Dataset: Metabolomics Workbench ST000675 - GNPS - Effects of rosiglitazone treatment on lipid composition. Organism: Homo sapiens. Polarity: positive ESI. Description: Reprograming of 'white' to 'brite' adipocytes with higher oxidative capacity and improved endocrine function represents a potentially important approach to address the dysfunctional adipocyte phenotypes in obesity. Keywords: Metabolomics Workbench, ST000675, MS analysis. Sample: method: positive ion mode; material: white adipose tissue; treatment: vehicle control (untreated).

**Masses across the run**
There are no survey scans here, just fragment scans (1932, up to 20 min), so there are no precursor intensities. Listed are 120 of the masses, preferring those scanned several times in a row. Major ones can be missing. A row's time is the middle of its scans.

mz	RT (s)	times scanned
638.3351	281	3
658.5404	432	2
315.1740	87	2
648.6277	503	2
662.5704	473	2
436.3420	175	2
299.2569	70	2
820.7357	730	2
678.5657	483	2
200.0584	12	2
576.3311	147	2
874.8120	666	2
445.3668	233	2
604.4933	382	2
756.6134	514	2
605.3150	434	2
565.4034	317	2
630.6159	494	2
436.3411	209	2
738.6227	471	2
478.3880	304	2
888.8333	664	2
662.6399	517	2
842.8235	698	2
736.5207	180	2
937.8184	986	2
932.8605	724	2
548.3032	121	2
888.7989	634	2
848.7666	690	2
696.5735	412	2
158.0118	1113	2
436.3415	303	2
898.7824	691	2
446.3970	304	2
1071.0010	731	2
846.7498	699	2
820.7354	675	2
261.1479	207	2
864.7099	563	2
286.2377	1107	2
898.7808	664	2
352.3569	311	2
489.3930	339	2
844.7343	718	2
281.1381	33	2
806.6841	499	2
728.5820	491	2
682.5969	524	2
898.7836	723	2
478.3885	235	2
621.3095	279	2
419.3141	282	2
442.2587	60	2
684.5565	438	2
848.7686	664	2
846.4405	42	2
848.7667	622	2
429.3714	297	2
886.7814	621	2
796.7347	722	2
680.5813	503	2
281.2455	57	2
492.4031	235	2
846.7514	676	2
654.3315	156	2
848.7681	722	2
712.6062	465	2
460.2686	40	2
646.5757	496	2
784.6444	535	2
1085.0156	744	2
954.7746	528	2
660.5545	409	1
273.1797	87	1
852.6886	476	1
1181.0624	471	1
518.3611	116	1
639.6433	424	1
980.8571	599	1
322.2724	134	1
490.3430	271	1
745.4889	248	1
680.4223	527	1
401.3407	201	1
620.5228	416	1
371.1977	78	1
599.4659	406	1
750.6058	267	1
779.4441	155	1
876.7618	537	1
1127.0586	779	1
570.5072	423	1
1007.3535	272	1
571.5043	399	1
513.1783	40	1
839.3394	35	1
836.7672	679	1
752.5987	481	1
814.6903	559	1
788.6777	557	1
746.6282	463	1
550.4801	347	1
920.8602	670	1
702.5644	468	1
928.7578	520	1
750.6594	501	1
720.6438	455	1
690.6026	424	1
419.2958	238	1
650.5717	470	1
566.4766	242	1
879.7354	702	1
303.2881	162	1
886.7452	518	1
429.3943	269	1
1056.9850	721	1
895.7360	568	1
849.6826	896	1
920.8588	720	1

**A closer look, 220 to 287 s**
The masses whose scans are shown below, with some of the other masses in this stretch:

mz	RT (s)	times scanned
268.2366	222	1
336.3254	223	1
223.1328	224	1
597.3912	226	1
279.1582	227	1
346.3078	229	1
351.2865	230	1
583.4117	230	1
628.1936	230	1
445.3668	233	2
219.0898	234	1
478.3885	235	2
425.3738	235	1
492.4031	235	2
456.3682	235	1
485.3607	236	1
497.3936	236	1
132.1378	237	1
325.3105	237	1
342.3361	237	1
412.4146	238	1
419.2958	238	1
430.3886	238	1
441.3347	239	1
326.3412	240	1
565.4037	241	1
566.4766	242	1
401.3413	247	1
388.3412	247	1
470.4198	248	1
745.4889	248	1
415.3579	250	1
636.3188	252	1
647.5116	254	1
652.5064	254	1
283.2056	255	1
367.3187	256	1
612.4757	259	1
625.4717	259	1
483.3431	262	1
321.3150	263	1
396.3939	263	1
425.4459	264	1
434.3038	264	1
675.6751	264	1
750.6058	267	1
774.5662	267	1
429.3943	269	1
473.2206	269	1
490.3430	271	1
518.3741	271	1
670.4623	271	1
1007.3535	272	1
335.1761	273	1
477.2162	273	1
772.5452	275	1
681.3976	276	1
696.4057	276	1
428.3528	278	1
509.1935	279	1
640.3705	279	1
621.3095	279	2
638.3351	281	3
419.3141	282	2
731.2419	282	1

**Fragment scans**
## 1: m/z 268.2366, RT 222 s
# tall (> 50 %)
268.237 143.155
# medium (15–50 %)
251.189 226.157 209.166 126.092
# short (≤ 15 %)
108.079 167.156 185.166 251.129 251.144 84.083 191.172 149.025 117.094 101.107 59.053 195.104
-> Fragments with one fitting formula: 143.155 C8H19N2+, 101.107 C5H13N2+.

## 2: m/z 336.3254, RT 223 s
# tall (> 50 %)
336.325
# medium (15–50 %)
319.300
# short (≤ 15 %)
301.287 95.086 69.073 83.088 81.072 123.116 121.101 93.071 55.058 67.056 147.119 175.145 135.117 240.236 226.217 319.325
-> Composition C22H42NO+; not identified further.
Peak assignments:
- m/z 336.325 C22H42NO+ precursor
- m/z 319.300 C22H39O+ loss of NH3
- m/z 301.287 C22H37+ loss of H2O + NH3
- m/z 226.217 C14H28NO+
- m/z 135.117 C10H15+
- m/z 123.116 C9H15+
- m/z 121.101 C9H13+
- m/z 95.086 C7H11+

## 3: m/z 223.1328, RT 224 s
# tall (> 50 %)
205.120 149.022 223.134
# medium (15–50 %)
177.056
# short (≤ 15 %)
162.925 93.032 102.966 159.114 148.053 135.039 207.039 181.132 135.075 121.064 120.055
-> Best ion formula, uncertain: C13H19O3+. A better scan would help confirm this.

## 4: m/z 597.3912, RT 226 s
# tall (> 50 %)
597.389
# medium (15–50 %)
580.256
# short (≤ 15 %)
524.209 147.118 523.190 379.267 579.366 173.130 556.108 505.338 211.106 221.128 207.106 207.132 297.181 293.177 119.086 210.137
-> Fragments with one fitting formula: 119.086 C9H11+.

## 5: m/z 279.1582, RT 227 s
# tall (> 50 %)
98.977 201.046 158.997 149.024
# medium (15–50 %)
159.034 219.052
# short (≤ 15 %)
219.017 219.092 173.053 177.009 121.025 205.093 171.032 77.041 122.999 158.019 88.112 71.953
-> Likely calcium adduct ion: CaC10H27N2O4+.

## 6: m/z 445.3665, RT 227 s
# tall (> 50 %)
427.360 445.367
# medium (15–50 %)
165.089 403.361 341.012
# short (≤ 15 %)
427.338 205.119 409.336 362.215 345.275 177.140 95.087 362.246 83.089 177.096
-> Best ion formula, uncertain: C29H49O3+. A better scan would help confirm this.
Peak assignments:
- m/z 445.367 C29H49O3+ precursor
- m/z 427.360 C29H47O2+ loss of H2O
- m/z 95.087 C7H11+

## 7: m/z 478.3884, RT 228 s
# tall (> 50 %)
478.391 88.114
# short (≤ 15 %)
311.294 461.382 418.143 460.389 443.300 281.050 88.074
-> Best ion formula, uncertain: C29H52NO4+. A better scan would help confirm this.

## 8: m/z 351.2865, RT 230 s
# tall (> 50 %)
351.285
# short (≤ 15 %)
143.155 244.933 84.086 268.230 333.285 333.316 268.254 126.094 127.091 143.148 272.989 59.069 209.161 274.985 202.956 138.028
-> Best ion formula, uncertain: C20H40NaO3+. This ion alone may not settle the call.

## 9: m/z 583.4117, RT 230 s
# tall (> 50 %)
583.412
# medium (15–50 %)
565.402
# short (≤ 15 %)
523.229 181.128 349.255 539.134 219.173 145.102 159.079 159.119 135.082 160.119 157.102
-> Losses from the precursor: H2O to 565.402. Fragments with one fitting formula: 145.102 C11H13+, 135.082 C9H11O+.

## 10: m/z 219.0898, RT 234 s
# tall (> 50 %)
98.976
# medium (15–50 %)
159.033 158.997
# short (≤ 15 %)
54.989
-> Reads as metal adduct ion.

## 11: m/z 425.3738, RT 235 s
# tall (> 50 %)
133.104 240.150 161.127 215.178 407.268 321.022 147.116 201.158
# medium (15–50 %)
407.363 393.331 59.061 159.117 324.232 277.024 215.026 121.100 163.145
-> Losses from the precursor: H2O to 407.363. Fragments with one fitting formula: 159.117 C12H15+, 59.061 C2H7N2+.

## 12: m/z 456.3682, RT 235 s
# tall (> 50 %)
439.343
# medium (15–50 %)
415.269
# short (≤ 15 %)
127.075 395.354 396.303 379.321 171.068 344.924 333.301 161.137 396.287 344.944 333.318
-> Likely formula C26H46O5 ([M+NH4]+, ion C26H50NO5+). A better scan would help confirm this.
Structure candidates for C26H46O5 [M+NH4]+, most likely first:
- CCCCCCCCCCCCCCCCCC=C1CC(CO)(COC(C)=O)OC1=O, p=0.37
- something else, p=0.63
Peak assignments:
- m/z 439.343 C26H47O5+ loss of NH3
- m/z 395.354 C25H47O3+ loss of CH3NO2
- m/z 379.321 C24H43O3+ loss of C2H7NO2
- m/z 127.075 C7H11O2+

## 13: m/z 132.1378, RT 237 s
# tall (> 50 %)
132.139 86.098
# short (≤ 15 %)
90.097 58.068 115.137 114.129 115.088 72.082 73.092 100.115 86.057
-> Composition C7H18NO+; not identified further. A better scan would help confirm this. Some main peaks are unassigned, so the spectrum may be mixed.

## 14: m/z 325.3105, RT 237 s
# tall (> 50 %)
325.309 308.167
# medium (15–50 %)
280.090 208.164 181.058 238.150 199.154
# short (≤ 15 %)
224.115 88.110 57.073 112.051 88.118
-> Best ion formula, uncertain: C21H41O2+. This ion alone may not settle the call.

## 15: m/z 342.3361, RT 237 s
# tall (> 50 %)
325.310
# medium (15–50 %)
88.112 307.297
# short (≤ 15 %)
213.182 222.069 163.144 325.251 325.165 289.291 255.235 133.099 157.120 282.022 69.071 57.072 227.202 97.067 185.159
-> Composition C21H44NO2+; not identified further.
Peak assignments:
- m/z 325.310 C21H41O2+ loss of NH3
- m/z 307.297 C21H39O+ loss of H2O + NH3
- m/z 88.112 C5H14N+

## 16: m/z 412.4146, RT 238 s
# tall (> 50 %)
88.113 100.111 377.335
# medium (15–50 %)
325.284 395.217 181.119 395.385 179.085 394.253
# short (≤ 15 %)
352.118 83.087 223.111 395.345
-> Best ion formula, uncertain: C26H54NO2+. A better scan would help confirm this.

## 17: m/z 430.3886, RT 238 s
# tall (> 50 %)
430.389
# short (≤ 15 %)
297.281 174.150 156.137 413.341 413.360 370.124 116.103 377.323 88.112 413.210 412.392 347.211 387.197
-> Fragments with one fitting formula: 174.150 C9H20NO2+, 88.112 C5H14N+.

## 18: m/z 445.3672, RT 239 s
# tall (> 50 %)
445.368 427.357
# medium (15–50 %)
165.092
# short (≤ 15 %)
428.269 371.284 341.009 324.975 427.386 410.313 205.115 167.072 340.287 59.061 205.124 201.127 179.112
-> Best ion formula, uncertain: C29H49O3+.
Peak assignments:
- m/z 445.368 C29H49O3+ precursor
- m/z 427.357 C29H47O2+ loss of H2O
- m/z 165.092 C10H13O2+

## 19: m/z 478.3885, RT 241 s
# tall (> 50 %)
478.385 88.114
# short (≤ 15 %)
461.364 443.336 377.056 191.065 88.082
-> Best ion formula, uncertain: C29H52NO4+. A better scan would help confirm this.

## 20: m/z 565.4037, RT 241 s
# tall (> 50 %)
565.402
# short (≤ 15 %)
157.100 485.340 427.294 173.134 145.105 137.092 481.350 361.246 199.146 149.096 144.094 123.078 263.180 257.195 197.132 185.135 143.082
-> Best ion formula, uncertain: C40H53O2+. A better scan would help confirm this.

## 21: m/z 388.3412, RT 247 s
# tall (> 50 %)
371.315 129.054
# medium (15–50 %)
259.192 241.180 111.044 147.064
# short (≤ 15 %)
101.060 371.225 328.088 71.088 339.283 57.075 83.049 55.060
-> Composition C22H46NO4+; not identified further. Likely class: Fatty Acyls.
Peak assignments:
- m/z 371.315 C22H43O4+ loss of NH3
- m/z 259.192 C14H27O4+
- m/z 129.054 C6H9O3+
- m/z 111.044 C6H7O2+
- m/z 101.060 C5H9O2+

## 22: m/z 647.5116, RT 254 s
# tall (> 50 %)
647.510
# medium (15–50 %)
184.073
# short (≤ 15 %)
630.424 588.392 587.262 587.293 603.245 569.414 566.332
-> [M+H]+ of SM 30:1;O2, C35H71N2O6P (rule-based lipid annotation). Sum composition; the individual chains are not resolved.
Peak assignments:
- m/z 647.510 C35H72N2O6P+ precursor
- m/z 184.073 C5H15NO4P+

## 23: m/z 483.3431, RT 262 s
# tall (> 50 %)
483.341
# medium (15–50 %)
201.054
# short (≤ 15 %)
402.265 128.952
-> Best ion formula, uncertain: C29H48NaO4+.

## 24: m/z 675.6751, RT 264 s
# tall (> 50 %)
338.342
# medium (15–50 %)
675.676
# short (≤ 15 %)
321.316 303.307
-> Composition C44H87N2O2+; not identified further.
Peak assignments:
- m/z 675.676 C44H87N2O2+ precursor
- m/z 338.342 C22H44NO+
- m/z 321.316 C22H41O+
- m/z 303.307 C22H39+

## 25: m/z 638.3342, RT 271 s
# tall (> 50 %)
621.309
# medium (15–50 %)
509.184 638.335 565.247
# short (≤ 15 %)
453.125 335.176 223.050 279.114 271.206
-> Best ion formula, uncertain: C33H54NO7P2+.
Structure candidates for C33H50O7P2 [M+NH4]+, most likely first:
- CC(C)(C)c1ccc(OP2OCC3(CO2)COP(=O)(Oc2ccc(C(C)(C)C)cc2C(C)(C)C)OC3)c(C(C)(C)C)c1, p=0.37
- something else, p=0.63
Peak assignments:
- m/z 638.335 C33H54NO7P2+ precursor
- m/z 621.309 C33H51O7P2+ loss of NH3
- m/z 565.247 C29H43O7P2+ loss of C4H11N
- m/z 509.184 C25H35O7P2+
- m/z 453.125 C21H27O7P2+
- m/z 223.050 C4H17O6P2+

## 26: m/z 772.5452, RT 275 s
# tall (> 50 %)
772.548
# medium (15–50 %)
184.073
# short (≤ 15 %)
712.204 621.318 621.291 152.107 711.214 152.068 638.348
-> Probably PC 34:3;O, C42H78NO9P, as [M+H]+.

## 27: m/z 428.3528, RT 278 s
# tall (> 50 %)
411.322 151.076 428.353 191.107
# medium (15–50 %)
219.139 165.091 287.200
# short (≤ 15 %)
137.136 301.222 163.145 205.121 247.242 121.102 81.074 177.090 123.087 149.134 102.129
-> Composition C28H46NO2+; not identified further.
Peak assignments:
- m/z 428.353 C28H46NO2+ precursor
- m/z 287.200 C19H27O2+
- m/z 247.242 C18H31+
- m/z 219.139 C14H19O2+
- m/z 205.121 C13H17O2+
- m/z 191.107 C12H15O2+
- m/z 177.090 C11H13O2+
- m/z 165.091 C10H13O2+
- m/z 151.076 C9H11O2+
- m/z 121.102 C9H13+

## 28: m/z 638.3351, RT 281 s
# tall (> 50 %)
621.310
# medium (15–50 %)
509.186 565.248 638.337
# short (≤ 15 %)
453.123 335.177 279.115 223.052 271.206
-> Best ion formula, uncertain: C33H54NO7P2+.
Structure candidates for C33H50O7P2 [M+NH4]+, most likely first:
- CC(C)(C)c1ccc(OP2OCC3(CO2)COP(=O)(Oc2ccc(C(C)(C)C)cc2C(C)(C)C)OC3)c(C(C)(C)C)c1, p=0.37
- something else, p=0.63
Peak assignments:
- m/z 638.337 C33H54NO7P2+ precursor
- m/z 621.310 C33H51O7P2+ loss of NH3
- m/z 565.248 C29H43O7P2+ loss of C4H11N
- m/z 509.186 C25H35O7P2+
- m/z 453.123 C21H27O7P2+
- m/z 279.115 C15H20O3P+
- m/z 223.052 C11H12O3P+

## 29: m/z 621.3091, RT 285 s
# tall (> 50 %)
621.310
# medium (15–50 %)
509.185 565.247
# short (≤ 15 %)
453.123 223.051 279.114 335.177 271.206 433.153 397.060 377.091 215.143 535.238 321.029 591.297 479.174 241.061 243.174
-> Likely formula C33H50O7P2 ([M+H]+, ion C33H51O7P2+).
Peak assignments:
- m/z 621.310 C33H51O7P2+ precursor
- m/z 565.247 C29H43O7P2+ loss of C4H8
- m/z 535.238 C28H41O6P2+ loss of C5H10O
- m/z 509.185 C25H35O7P2+
- m/z 453.123 C21H27O7P2+
- m/z 433.153 C19H31O7P2+
- m/z 397.060 C17H19O7P2+
- m/z 377.091 C15H23O7P2+
- m/z 279.114 C15H20O3P+
- m/z 271.206 C19H27O+
- m/z 223.051 C11H12O3P+
- m/z 215.143 C15H19O+

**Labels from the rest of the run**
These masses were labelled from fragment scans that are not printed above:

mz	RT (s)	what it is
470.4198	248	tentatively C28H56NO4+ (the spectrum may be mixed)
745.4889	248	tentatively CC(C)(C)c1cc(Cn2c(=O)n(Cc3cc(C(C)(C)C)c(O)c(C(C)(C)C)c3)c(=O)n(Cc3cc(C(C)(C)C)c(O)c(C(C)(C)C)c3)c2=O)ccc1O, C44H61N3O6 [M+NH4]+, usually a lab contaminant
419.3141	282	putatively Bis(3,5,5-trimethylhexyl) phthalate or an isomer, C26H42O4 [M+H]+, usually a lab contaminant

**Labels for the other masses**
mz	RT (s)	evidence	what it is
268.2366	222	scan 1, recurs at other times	not assigned (perhaps background, or a peak's tail)
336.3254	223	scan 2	C22H42NO+
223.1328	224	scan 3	tentatively C13H19O3+
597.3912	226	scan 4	not assigned
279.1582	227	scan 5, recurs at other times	probably a calcium adduct ion (perhaps background, or a peak's tail)
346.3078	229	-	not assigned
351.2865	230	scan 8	tentatively C20H40NaO3+
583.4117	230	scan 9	not assigned
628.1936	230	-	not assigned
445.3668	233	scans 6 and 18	tentatively C29H49O3+
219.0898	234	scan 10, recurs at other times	probably a metal adduct ion (perhaps background, or a peak's tail)
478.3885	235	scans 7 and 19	tentatively C29H52NO4+
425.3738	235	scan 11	not assigned
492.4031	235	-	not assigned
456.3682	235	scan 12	probably C26H46O5 [M+NH4]+
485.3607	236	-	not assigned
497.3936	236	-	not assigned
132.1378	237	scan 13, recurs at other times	probably C7H18NO+ (the spectrum may be mixed) (perhaps background, or a peak's tail)
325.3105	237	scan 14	tentatively C21H41O2+
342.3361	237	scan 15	C21H44NO2+
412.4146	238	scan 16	tentatively C26H54NO2+
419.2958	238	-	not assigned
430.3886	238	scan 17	not assigned
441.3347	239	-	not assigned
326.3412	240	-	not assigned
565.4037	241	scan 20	tentatively C40H53O2+
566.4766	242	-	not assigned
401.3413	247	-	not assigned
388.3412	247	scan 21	C22H46NO4+
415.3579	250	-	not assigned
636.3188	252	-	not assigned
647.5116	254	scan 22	SM 30:1;O2, C35H71N2O6P [M+H]+
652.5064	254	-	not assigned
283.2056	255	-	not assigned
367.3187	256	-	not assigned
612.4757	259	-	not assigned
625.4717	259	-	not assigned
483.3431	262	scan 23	tentatively C29H48NaO4+
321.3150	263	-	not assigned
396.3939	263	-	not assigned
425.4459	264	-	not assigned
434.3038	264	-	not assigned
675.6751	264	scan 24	C44H87N2O2+
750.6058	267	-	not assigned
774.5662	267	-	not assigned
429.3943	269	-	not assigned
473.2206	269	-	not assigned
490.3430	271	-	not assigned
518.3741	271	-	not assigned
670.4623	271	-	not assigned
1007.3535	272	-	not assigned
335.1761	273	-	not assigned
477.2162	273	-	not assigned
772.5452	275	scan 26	likely PC 34:3;O, C42H78NO9P [M+H]+
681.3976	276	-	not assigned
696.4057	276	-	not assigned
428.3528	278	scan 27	C28H46NO2+
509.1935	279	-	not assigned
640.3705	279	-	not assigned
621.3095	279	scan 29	probably C33H50O7P2 [M+H]+
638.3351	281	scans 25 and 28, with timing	probably [M+NH4]+ of the molecule that gives 621.3095 (C33H50O7P2)
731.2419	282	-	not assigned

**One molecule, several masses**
- At 279 s, 2 masses probably come from one molecule, C33H50O7P2: 621.3095 [M+H]+ and 638.3351 [M+NH4]+.